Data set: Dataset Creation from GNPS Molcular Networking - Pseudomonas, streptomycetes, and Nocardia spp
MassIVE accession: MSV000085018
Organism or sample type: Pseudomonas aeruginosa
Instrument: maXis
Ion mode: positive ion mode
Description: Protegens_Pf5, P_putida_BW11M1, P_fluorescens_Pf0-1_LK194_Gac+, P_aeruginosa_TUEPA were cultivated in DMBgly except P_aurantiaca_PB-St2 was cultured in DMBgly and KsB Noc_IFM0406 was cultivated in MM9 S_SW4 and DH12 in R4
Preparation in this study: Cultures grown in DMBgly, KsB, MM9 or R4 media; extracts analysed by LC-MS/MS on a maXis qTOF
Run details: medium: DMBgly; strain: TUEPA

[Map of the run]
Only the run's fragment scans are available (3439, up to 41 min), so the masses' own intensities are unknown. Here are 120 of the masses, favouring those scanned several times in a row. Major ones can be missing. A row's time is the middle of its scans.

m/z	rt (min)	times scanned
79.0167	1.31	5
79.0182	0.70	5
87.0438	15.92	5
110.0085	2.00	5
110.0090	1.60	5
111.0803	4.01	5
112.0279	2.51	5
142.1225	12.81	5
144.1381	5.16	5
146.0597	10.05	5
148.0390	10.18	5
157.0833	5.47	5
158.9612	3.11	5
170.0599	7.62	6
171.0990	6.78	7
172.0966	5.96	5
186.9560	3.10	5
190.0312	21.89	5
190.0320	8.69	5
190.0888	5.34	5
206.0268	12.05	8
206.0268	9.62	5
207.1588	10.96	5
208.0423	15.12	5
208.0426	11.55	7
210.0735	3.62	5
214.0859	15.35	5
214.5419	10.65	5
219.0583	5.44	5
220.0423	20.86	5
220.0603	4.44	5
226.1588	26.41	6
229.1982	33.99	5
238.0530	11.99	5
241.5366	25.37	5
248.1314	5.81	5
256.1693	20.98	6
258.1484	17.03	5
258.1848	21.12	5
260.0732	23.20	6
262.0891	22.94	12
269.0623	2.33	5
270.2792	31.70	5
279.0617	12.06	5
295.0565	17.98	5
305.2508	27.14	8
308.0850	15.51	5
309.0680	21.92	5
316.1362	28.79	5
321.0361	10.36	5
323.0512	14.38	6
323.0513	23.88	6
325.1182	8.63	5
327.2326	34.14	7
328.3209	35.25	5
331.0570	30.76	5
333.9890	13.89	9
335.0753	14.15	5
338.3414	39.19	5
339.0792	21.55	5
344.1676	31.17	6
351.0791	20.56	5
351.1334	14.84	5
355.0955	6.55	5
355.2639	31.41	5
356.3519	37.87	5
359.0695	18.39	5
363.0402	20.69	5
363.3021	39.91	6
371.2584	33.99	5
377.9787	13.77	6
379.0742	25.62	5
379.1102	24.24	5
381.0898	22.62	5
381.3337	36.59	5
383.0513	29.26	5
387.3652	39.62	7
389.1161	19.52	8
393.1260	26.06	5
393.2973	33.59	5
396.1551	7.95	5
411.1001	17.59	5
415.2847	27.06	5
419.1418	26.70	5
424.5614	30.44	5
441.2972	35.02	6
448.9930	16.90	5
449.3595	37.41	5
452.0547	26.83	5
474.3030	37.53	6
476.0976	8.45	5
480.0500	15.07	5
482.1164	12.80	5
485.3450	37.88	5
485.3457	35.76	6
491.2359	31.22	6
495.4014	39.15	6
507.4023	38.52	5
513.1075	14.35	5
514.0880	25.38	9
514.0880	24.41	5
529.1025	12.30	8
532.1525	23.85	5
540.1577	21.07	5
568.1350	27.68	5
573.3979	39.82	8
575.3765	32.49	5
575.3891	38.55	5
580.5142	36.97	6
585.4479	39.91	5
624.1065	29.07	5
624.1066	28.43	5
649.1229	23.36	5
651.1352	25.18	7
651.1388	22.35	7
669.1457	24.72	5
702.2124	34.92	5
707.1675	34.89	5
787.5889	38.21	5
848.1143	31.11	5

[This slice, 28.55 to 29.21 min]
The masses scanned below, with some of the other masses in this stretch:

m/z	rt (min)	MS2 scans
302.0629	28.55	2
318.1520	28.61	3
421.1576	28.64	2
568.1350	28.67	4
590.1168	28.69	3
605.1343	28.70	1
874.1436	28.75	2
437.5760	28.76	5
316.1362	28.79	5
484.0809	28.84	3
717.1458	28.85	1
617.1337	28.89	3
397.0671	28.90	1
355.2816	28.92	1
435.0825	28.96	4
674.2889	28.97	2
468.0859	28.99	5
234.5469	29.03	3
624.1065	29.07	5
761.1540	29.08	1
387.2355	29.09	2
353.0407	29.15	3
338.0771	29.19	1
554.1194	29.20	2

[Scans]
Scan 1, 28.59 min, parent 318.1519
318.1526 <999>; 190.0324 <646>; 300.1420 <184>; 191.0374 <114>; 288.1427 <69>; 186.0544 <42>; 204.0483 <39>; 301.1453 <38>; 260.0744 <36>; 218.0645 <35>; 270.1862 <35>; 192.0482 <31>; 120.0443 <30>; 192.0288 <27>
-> Composition C18H24NO2S+; not identified further. Estimated probability 0.93.
Peaks:
- 120.0443 C7H6NO+
- 186.0544 C11H8NO2+
- 192.0482 C10H10NOS+
- 204.0483 C11H10NOS+
- 218.0645 C12H12NOS+
- 260.0744 C14H14NO2S+ (loss of C4H10)
- 270.1862 C18H24NO+ (loss of OS)
- 288.1427 C17H22NOS+ (loss of CH2O)
- 300.1420 C18H22NOS+ (loss of H2O)
- 318.1526 precursor

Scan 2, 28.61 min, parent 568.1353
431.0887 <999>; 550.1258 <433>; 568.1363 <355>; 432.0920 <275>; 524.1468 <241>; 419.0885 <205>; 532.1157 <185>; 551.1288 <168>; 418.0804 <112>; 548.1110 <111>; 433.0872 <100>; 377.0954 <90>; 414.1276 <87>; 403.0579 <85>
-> Best ion formula, uncertain: C31H26N3O4S2+. Estimated probability 0.61.
Peaks:
- 414.1276 C24H20N3O2S+
- 418.0804 C23H18N2O2S2+•
- 419.0885 C23H19N2O2S2+
- 431.0887 C24H19N2O2S2+
- 433.0872 C26H15N3O2S+•
- 524.1468 C30H26N3O2S2+ (loss of CO2)
- 532.1157 C31H22N3O2S2+ (loss of 2 H2O)
- 550.1258 C31H24N3O3S2+ (loss of H2O)
- 568.1363 precursor

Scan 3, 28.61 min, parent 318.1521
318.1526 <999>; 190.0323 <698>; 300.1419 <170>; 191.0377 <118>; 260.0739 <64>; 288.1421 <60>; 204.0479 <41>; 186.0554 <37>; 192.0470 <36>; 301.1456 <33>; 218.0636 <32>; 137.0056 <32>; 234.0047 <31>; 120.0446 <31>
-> Composition C18H24NO2S+; not identified further. Estimated probability 0.93.
Peaks:
- 120.0446 C7H6NO+
- 137.0056 C7H5OS+
- 186.0554 C11H8NO2+
- 192.0470 C10H10NOS+
- 204.0479 C11H10NOS+
- 218.0636 C12H12NOS+
- 260.0739 C14H14NO2S+ (loss of C4H10)
- 288.1421 C17H22NOS+ (loss of CH2O)
- 300.1419 C18H22NOS+ (loss of H2O)
- 318.1526 precursor

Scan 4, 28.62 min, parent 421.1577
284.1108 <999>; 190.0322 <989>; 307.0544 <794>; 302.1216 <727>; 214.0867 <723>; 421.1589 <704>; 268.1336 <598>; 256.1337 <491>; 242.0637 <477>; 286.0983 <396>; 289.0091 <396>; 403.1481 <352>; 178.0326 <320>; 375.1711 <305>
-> Losses from the precursor: H2O to 403.1481. Formula candidates: C24H25N2O3S+ 0.87. Top candidate: [M+H]+ of C24H24N2O3S. Under C24H25N2O3S+: fragment formulas: 403.1481 C24H23N2O2S+, 375.1711 C23H23N2O3+, 307.0544 C17H11N2O2S+, 302.1216 C17H20NO2S+, 284.1108 C17H18NOS+, 268.1336 C17H18NO2+, 256.1337 C16H18NO2+, 242.0637 C14H12NOS+, 214.0867 C13H12NO2+, 178.0326 C9H8NOS+.

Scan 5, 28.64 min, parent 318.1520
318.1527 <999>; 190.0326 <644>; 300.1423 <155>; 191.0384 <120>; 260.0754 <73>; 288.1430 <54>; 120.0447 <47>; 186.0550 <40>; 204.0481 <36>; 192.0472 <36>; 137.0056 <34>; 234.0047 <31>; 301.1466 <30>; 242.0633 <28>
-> Composition C18H24NO2S+; not identified further. Estimated probability 0.93.
Peaks:
- 120.0447 C7H6NO+
- 137.0056 C7H5OS+
- 186.0550 C11H8NO2+
- 192.0472 C10H10NOS+
- 204.0481 C11H10NOS+
- 288.1430 C17H22NOS+ (loss of CH2O)
- 300.1423 C18H22NOS+ (loss of H2O)
- 318.1527 precursor

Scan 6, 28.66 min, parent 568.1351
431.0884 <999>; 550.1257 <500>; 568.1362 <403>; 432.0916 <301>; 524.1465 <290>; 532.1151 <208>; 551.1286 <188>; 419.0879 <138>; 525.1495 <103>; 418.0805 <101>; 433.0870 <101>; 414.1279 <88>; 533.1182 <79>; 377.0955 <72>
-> Best ion formula, uncertain: C31H26N3O4S2+. Estimated probability 0.61.
Peaks:
- 414.1279 C24H20N3O2S+
- 418.0805 C23H18N2O2S2+•
- 419.0879 C23H19N2O2S2+
- 431.0884 C24H19N2O2S2+
- 433.0870 C26H15N3O2S+•
- 524.1465 C30H26N3O2S2+ (loss of CO2)
- 532.1151 C31H22N3O2S2+ (loss of 2 H2O)
- 550.1257 C31H24N3O3S2+ (loss of H2O)
- 568.1362 precursor

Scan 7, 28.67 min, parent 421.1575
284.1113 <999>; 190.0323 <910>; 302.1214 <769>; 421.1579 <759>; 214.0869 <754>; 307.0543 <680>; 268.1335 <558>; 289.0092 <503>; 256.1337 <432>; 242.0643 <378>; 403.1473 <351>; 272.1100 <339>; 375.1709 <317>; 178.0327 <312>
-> Losses from the precursor: H2O to 403.1473. Formula candidates: C24H25N2O3S+ 0.87. Top candidate: [M+H]+ of C24H24N2O3S. Under C24H25N2O3S+: fragments: 403.1473 C24H23N2O2S+, 375.1709 C23H23N2O3+, 307.0543 C17H11N2O2S+, 302.1214 C17H20NO2S+, 284.1113 C17H18NOS+, 272.1100 C16H18NOS+, 268.1335 C17H18NO2+, 256.1337 C16H18NO2+, 242.0643 C14H12NOS+, 214.0869 C13H12NO2+, 178.0327 C9H8NOS+.

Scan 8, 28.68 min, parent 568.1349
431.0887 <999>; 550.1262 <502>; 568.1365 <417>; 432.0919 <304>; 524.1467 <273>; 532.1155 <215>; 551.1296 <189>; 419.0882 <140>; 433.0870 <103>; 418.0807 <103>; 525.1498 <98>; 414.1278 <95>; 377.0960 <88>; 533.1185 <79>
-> Best ion formula, uncertain: C31H26N3O4S2+. Estimated probability 0.61.
Peaks:
- 414.1278 C24H20N3O2S+
- 418.0807 C23H18N2O2S2+•
- 419.0882 C23H19N2O2S2+
- 431.0887 C24H19N2O2S2+
- 433.0870 C26H15N3O2S+•
- 524.1467 C30H26N3O2S2+ (loss of CO2)
- 532.1155 C31H22N3O2S2+ (loss of 2 H2O)
- 550.1262 C31H24N3O3S2+ (loss of H2O)
- 568.1365 precursor

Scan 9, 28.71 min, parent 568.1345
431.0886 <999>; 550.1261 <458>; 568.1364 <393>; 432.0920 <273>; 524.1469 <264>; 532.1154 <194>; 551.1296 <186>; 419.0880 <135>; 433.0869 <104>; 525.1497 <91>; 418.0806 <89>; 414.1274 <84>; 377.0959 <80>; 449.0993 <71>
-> Best ion formula, uncertain: C31H26N3O4S2+. Estimated probability 0.61.
Peaks:
- 414.1274 C24H20N3O2S+
- 419.0880 C23H19N2O2S2+
- 431.0886 C24H19N2O2S2+
- 433.0869 C26H15N3O2S+•
- 449.0993 C24H21N2O3S2+
- 524.1469 C30H26N3O2S2+ (loss of CO2)
- 532.1154 C31H22N3O2S2+ (loss of 2 H2O)
- 550.1261 C31H24N3O3S2+ (loss of H2O)
- 568.1364 precursor

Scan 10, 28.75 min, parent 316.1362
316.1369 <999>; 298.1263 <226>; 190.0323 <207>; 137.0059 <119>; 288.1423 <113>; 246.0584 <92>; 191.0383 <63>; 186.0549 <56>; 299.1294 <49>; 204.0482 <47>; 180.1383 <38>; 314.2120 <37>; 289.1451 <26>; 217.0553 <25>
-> C18H22NO2S+; most likely C18H21NO2S as [M+H]+. No structure assigned. Estimated probability 0.94.
Peaks:
- 137.0059 C7H5OS+
- 180.1383 C11H18NO+
- 186.0549 C11H8NO2+
- 204.0482 C11H10NOS+
- 217.0553 C12H11NOS+•
- 246.0584 C13H12NO2S+ (loss of C5H10)
- 288.1423 C17H22NOS+ (loss of CO)
- 298.1263 C18H20NOS+ (loss of H2O)
- 316.1369 precursor

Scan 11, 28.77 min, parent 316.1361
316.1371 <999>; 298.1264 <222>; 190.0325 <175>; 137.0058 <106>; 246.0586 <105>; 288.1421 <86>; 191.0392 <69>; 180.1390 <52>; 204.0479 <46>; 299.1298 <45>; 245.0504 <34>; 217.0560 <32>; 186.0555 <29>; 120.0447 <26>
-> C18H22NO2S+; most likely C18H21NO2S as [M+H]+. No structure assigned. Estimated probability 0.95.
Peaks:
- 120.0447 C7H6NO+
- 137.0058 C7H5OS+
- 180.1390 C11H18NO+
- 186.0555 C11H8NO2+
- 191.0392 C10H9NOS+•
- 204.0479 C11H10NOS+
- 217.0560 C12H11NOS+•
- 245.0504 C13H11NO2S+•
- 246.0586 C13H12NO2S+ (loss of C5H10)
- 288.1421 C17H22NOS+ (loss of CO)
- 298.1264 C18H20NOS+ (loss of H2O)
- 316.1371 precursor

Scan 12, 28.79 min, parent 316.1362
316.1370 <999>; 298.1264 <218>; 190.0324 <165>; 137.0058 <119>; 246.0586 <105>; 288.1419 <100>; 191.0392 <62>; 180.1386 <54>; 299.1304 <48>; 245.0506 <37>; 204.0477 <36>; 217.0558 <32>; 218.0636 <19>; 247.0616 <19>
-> C18H22NO2S+; most likely C18H21NO2S as [M+H]+. No structure assigned. Estimated probability 0.95.
Peaks:
- 137.0058 C7H5OS+
- 180.1386 C11H18NO+
- 191.0392 C10H9NOS+•
- 204.0477 C11H10NOS+
- 217.0558 C12H11NOS+•
- 218.0636 C12H12NOS+ (loss of C6H10O)
- 245.0506 C13H11NO2S+•
- 246.0586 C13H12NO2S+ (loss of C5H10)
- 288.1419 C17H22NOS+ (loss of CO)
- 298.1264 C18H20NOS+ (loss of H2O)
- 316.1370 precursor

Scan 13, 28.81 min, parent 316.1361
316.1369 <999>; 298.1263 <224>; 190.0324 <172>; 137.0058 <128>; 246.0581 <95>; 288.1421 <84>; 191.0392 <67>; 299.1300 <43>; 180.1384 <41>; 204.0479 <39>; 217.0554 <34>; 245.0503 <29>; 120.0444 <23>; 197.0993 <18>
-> C18H22NO2S+; most likely C18H21NO2S as [M+H]+. No structure assigned. Estimated probability 0.95.
Peaks:
- 120.0444 C7H6NO+
- 137.0058 C7H5OS+
- 180.1384 C11H18NO+
- 191.0392 C10H9NOS+•
- 197.0993 C11H17OS+
- 204.0479 C11H10NOS+
- 217.0554 C12H11NOS+•
- 245.0503 C13H11NO2S+•
- 246.0581 C13H12NO2S+ (loss of C5H10)
- 288.1421 C17H22NOS+ (loss of CO)
- 298.1263 C18H20NOS+ (loss of H2O)
- 316.1369 precursor

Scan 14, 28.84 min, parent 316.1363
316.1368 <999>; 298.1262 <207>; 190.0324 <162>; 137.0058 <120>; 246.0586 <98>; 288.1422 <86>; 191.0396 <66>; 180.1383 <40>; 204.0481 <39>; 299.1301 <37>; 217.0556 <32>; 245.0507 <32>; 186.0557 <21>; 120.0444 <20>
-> C18H22NO2S+; most likely C18H21NO2S as [M+H]+. No structure assigned. Estimated probability 0.95.
Peaks:
- 120.0444 C7H6NO+
- 137.0058 C7H5OS+
- 180.1383 C11H18NO+
- 186.0557 C11H8NO2+
- 191.0396 C10H9NOS+•
- 204.0481 C11H10NOS+
- 217.0556 C12H11NOS+•
- 245.0507 C13H11NO2S+•
- 246.0586 C13H12NO2S+ (loss of C5H10)
- 288.1422 C17H22NOS+ (loss of CO)
- 298.1262 C18H20NOS+ (loss of H2O)
- 316.1368 precursor

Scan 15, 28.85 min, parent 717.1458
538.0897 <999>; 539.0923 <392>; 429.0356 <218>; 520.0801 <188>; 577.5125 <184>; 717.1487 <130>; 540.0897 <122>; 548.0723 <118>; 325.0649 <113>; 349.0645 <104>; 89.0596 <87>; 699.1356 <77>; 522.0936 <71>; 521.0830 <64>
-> Low-mass fragments fit 89.0596 C4H9O2+. Formula candidates: C24H33N2O23+ 0.20.

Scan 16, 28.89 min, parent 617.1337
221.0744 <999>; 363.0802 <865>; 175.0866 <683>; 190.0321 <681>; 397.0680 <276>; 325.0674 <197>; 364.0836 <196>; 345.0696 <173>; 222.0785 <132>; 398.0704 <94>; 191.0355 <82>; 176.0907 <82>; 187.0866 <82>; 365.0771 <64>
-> Unknown.

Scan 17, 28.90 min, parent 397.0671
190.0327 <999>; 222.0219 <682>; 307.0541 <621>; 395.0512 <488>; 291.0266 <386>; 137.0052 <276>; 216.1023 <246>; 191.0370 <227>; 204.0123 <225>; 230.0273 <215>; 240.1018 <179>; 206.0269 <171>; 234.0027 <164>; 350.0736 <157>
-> Best ion formula, uncertain: C20H17N2O3S2+. Estimated probability 0.69.
Chance of each structure for C20H16N2O3S2 [M+H]+:
- CC(=O)CSc1nc2scc(-c3ccc(C)o3)c2c(=O)n1-c1ccccc1, p=0.29
- CCOc1ccc(N2C(=O)C(=C3C(=O)N(C)c4ccccc43)SC2=S)cc1, p=0.10
- COc1ccc(-c2csc3[nH]c(=S)n(-c4ccccc4)c(=O)c23)cc1OC, p=0.05
- not listed, p=0.56
Peaks:
- 137.0052 C7H5OS+
- 204.0123 C10H6NO2S+
- 206.0269 C10H8NO2S+
- 222.0219 C10H8NO3S+
- 230.0273 C12H8NO2S+
- 240.1018 C15H14NO2+
- 291.0266 C13H11N2O2S2+
- 307.0541 C17H11N2O2S+ (loss of C3H6OS)
- 350.0736 C19H14N2O3S+•

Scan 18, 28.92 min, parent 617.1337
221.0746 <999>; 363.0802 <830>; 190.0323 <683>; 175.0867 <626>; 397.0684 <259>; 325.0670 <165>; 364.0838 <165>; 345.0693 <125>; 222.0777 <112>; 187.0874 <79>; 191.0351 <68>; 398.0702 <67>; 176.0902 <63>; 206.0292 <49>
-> Unknown.

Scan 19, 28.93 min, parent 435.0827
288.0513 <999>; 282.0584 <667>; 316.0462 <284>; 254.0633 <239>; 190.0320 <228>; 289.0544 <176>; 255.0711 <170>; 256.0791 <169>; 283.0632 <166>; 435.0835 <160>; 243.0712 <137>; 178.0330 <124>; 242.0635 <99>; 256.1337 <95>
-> Formula candidates: C17H20N2NaO8S+ 0.09.

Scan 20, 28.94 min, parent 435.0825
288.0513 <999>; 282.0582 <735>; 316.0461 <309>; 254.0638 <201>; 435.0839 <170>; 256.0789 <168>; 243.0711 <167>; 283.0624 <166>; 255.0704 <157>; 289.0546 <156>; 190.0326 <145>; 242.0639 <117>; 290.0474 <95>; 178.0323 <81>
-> Formula candidates: C17H20N2NaO8S+ 0.09.

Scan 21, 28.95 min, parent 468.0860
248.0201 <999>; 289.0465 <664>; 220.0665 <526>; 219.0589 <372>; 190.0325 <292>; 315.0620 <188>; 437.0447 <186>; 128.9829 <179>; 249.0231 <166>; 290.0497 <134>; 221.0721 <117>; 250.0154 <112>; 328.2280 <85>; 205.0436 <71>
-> C23H22N3O2S3+; most likely C23H21N3O2S3 as [M+H]+. No structure assigned. Estimated probability 0.98.
Peaks:
- 128.9829 C5H5S2+
- 205.0436 C10H9N2OS+
- 219.0589 C11H11N2OS+
- 220.0665 C11H12N2OS+•
- 248.0201 C12H10NOS2+
- 289.0465 C14H13N2OS2+
- 315.0620 C16H15N2OS2+
- 437.0447 C22H17N2O2S3+ (loss of CH5N)

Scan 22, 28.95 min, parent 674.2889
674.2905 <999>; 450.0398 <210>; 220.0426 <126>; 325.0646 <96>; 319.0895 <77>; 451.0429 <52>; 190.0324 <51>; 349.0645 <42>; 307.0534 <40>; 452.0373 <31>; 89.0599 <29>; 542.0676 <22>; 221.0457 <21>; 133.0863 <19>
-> Low-mass fragments fit 133.0863 C6H13O3+, 89.0599 C4H9O2+.

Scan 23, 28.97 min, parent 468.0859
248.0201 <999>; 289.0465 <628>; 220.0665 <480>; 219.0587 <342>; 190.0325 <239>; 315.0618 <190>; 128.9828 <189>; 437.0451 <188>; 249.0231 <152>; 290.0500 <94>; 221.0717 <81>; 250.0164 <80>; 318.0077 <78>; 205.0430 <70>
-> C23H22N3O2S3+; most likely C23H21N3O2S3 as [M+H]+. No structure assigned. Estimated probability 0.99.
Peaks:
- 128.9828 C5H5S2+
- 205.0430 C10H9N2OS+
- 219.0587 C11H11N2OS+
- 220.0665 C11H12N2OS+•
- 248.0201 C12H10NOS2+
- 289.0465 C14H13N2OS2+
- 315.0618 C16H15N2OS2+
- 318.0077 C15H12NOS3+
- 437.0451 C22H17N2O2S3+ (loss of CH5N)

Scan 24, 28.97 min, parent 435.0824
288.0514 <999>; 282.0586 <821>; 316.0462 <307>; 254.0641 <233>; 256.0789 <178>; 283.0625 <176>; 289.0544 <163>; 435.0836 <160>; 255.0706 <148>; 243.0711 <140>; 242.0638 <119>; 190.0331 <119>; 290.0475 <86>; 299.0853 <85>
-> Formula candidates: C17H20N2NaO8S+ 0.16.

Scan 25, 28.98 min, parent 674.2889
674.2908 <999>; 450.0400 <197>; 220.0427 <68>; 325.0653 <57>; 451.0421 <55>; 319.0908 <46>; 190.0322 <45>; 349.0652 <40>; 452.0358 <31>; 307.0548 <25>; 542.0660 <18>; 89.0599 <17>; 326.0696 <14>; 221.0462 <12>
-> Low-mass fragments fit 89.0599 C4H9O2+.

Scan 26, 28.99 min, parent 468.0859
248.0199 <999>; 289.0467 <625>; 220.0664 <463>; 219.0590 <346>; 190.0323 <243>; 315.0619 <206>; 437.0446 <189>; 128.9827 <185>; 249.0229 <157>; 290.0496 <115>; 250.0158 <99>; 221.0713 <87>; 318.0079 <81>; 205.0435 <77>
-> C23H22N3O2S3+; most likely C23H21N3O2S3 as [M+H]+. No structure assigned. Estimated probability 0.99.
Peaks:
- 128.9827 C5H5S2+
- 205.0435 C10H9N2OS+
- 219.0590 C11H11N2OS+
- 220.0664 C11H12N2OS+•
- 248.0199 C12H10NOS2+
- 289.0467 C14H13N2OS2+
- 315.0619 C16H15N2OS2+
- 318.0079 C15H12NOS3+
- 437.0446 C22H17N2O2S3+ (loss of CH5N)

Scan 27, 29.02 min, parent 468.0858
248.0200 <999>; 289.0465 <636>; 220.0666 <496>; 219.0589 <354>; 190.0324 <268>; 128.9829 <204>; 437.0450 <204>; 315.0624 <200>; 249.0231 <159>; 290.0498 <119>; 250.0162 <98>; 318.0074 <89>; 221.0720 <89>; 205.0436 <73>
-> C23H22N3O2S3+; most likely C23H21N3O2S3 as [M+H]+. No structure assigned. Estimated probability 0.99.
Peaks:
- 128.9829 C5H5S2+
- 205.0436 C10H9N2OS+
- 219.0589 C11H11N2OS+
- 220.0666 C11H12N2OS+•
- 248.0200 C12H10NOS2+
- 289.0465 C14H13N2OS2+
- 315.0624 C16H15N2OS2+
- 318.0074 C15H12NOS3+
- 437.0450 C22H17N2O2S3+ (loss of CH5N)

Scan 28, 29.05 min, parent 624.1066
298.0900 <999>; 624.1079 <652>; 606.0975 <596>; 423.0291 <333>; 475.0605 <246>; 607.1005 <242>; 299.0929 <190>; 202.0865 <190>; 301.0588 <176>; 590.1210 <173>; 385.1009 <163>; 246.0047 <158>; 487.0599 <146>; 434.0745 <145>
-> Precursor ion composition C25H30BrF3NO9+; no structure assigned.
Peaks:
- 202.0865 C12H12NO2+
- 246.0047 C8H5FNO7+
- 301.0588 C17H18Br+
- 423.0291 C15H20BrO9+
- 475.0605 C19H24BrO9+
- 487.0599 C20H24BrO9+
- 606.0975 C25H28BrF3NO8+ (loss of H2O)
- 624.1079 precursor

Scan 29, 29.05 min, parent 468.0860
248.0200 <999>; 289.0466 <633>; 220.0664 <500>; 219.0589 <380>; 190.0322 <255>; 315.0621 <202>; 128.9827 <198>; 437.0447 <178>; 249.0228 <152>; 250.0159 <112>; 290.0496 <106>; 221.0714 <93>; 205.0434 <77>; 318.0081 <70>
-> C23H22N3O2S3+; most likely C23H21N3O2S3 as [M+H]+. No structure assigned. Estimated probability 0.99.
Peaks:
- 128.9827 C5H5S2+
- 205.0434 C10H9N2OS+
- 219.0589 C11H11N2OS+
- 220.0664 C11H12N2OS+•
- 248.0200 C12H10NOS2+
- 289.0466 C14H13N2OS2+
- 315.0621 C16H15N2OS2+
- 318.0081 C15H12NOS3+
- 437.0447 C22H17N2O2S3+ (loss of CH5N)

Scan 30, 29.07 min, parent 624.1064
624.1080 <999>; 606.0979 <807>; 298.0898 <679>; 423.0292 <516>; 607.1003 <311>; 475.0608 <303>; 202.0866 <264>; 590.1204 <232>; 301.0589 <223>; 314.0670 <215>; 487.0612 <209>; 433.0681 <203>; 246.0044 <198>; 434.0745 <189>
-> Losses from the precursor: H2O to 606.0979, H2S to 590.1204.

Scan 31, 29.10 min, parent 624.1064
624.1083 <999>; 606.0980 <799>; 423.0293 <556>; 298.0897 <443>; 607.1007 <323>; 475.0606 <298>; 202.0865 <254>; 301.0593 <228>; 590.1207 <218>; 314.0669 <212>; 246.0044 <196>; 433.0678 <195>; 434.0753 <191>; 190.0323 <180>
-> Losses from the precursor: H2O to 606.0980, H2S to 590.1207.

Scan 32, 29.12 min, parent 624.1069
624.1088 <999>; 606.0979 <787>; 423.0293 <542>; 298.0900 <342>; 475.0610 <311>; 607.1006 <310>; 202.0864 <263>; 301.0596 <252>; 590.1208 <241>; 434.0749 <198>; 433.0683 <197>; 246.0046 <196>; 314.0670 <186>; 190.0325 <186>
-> Losses from the precursor: H2O to 606.0979, H2S to 590.1208.

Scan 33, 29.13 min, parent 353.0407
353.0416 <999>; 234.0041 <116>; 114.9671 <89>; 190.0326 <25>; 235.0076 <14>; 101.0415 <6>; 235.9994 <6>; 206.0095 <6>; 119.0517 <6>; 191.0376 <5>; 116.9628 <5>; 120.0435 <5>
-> C18H13N2O2S2+; most likely C18H12N2O2S2 as [M+H]+. No structure assigned. Estimated probability 0.88.
Chance of each structure for C18H12N2O2S2 [M+H]+:
- Oc1ccccc1-c1nc(-c2csc(-c3ccccc3O)n2)cs1, p=0.21
- not listed, p=0.79
Peaks:
- 114.9671 C4H3S2+
- 206.0095 C10H8NS2+
- 234.0041 C11H8NOS2+
- 353.0416 precursor

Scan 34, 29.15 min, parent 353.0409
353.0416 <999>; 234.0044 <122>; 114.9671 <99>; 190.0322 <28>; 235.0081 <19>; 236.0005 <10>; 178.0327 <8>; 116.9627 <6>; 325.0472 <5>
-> C18H13N2O2S2+; most likely C18H12N2O2S2 as [M+H]+. No structure assigned. Estimated probability 0.88.
Chance of each structure for C18H12N2O2S2 [M+H]+:
- Oc1ccccc1-c1nc(-c2csc(-c3ccccc3O)n2)cs1, p=0.21
- not listed, p=0.79
Peaks:
- 114.9671 C4H3S2+
- 178.0327 C9H8NOS+
- 234.0044 C11H8NOS2+
- 325.0472 C17H13N2OS2+ (loss of CO)
- 353.0416 precursor

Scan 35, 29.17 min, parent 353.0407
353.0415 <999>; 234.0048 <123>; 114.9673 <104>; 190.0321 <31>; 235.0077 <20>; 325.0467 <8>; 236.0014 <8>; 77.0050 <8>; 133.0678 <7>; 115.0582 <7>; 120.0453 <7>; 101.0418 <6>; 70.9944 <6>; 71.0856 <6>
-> C18H13N2O2S2+; most likely C18H12N2O2S2 as [M+H]+. No structure assigned. Estimated probability 0.88.
Chance of each structure for C18H12N2O2S2 [M+H]+:
- Oc1ccccc1-c1nc(-c2csc(-c3ccccc3O)n2)cs1, p=0.21
- not listed, p=0.79
Peaks:
- 70.9944 C3H3S+
- 77.0050 C2H5OS+
- 114.9673 C4H3S2+
- 120.0453 C7H6NO+
- 234.0048 C11H8NOS2+
- 325.0467 C17H13N2OS2+ (loss of CO)
- 353.0415 precursor

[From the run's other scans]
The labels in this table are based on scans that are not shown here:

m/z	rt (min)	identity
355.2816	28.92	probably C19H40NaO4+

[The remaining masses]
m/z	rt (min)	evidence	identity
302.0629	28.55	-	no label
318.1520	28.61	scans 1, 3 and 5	C18H24NO2S+
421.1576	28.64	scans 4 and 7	no label
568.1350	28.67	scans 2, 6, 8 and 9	tentatively C31H26N3O4S2+
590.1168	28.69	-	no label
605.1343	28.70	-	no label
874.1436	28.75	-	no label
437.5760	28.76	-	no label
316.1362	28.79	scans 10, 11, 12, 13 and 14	probably C18H21NO2S [M+H]+
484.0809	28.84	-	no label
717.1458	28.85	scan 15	no label
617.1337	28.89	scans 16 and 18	no label
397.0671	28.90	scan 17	tentatively C20H17N2O3S2+
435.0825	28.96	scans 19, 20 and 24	no label
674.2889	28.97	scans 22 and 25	no label
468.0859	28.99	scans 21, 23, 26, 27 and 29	probably C23H21N3O2S3 [M+H]+
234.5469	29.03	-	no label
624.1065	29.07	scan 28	C25H30BrF3NO9+
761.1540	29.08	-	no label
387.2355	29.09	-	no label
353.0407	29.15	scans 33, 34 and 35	probably C18H12N2O2S2 [M+H]+
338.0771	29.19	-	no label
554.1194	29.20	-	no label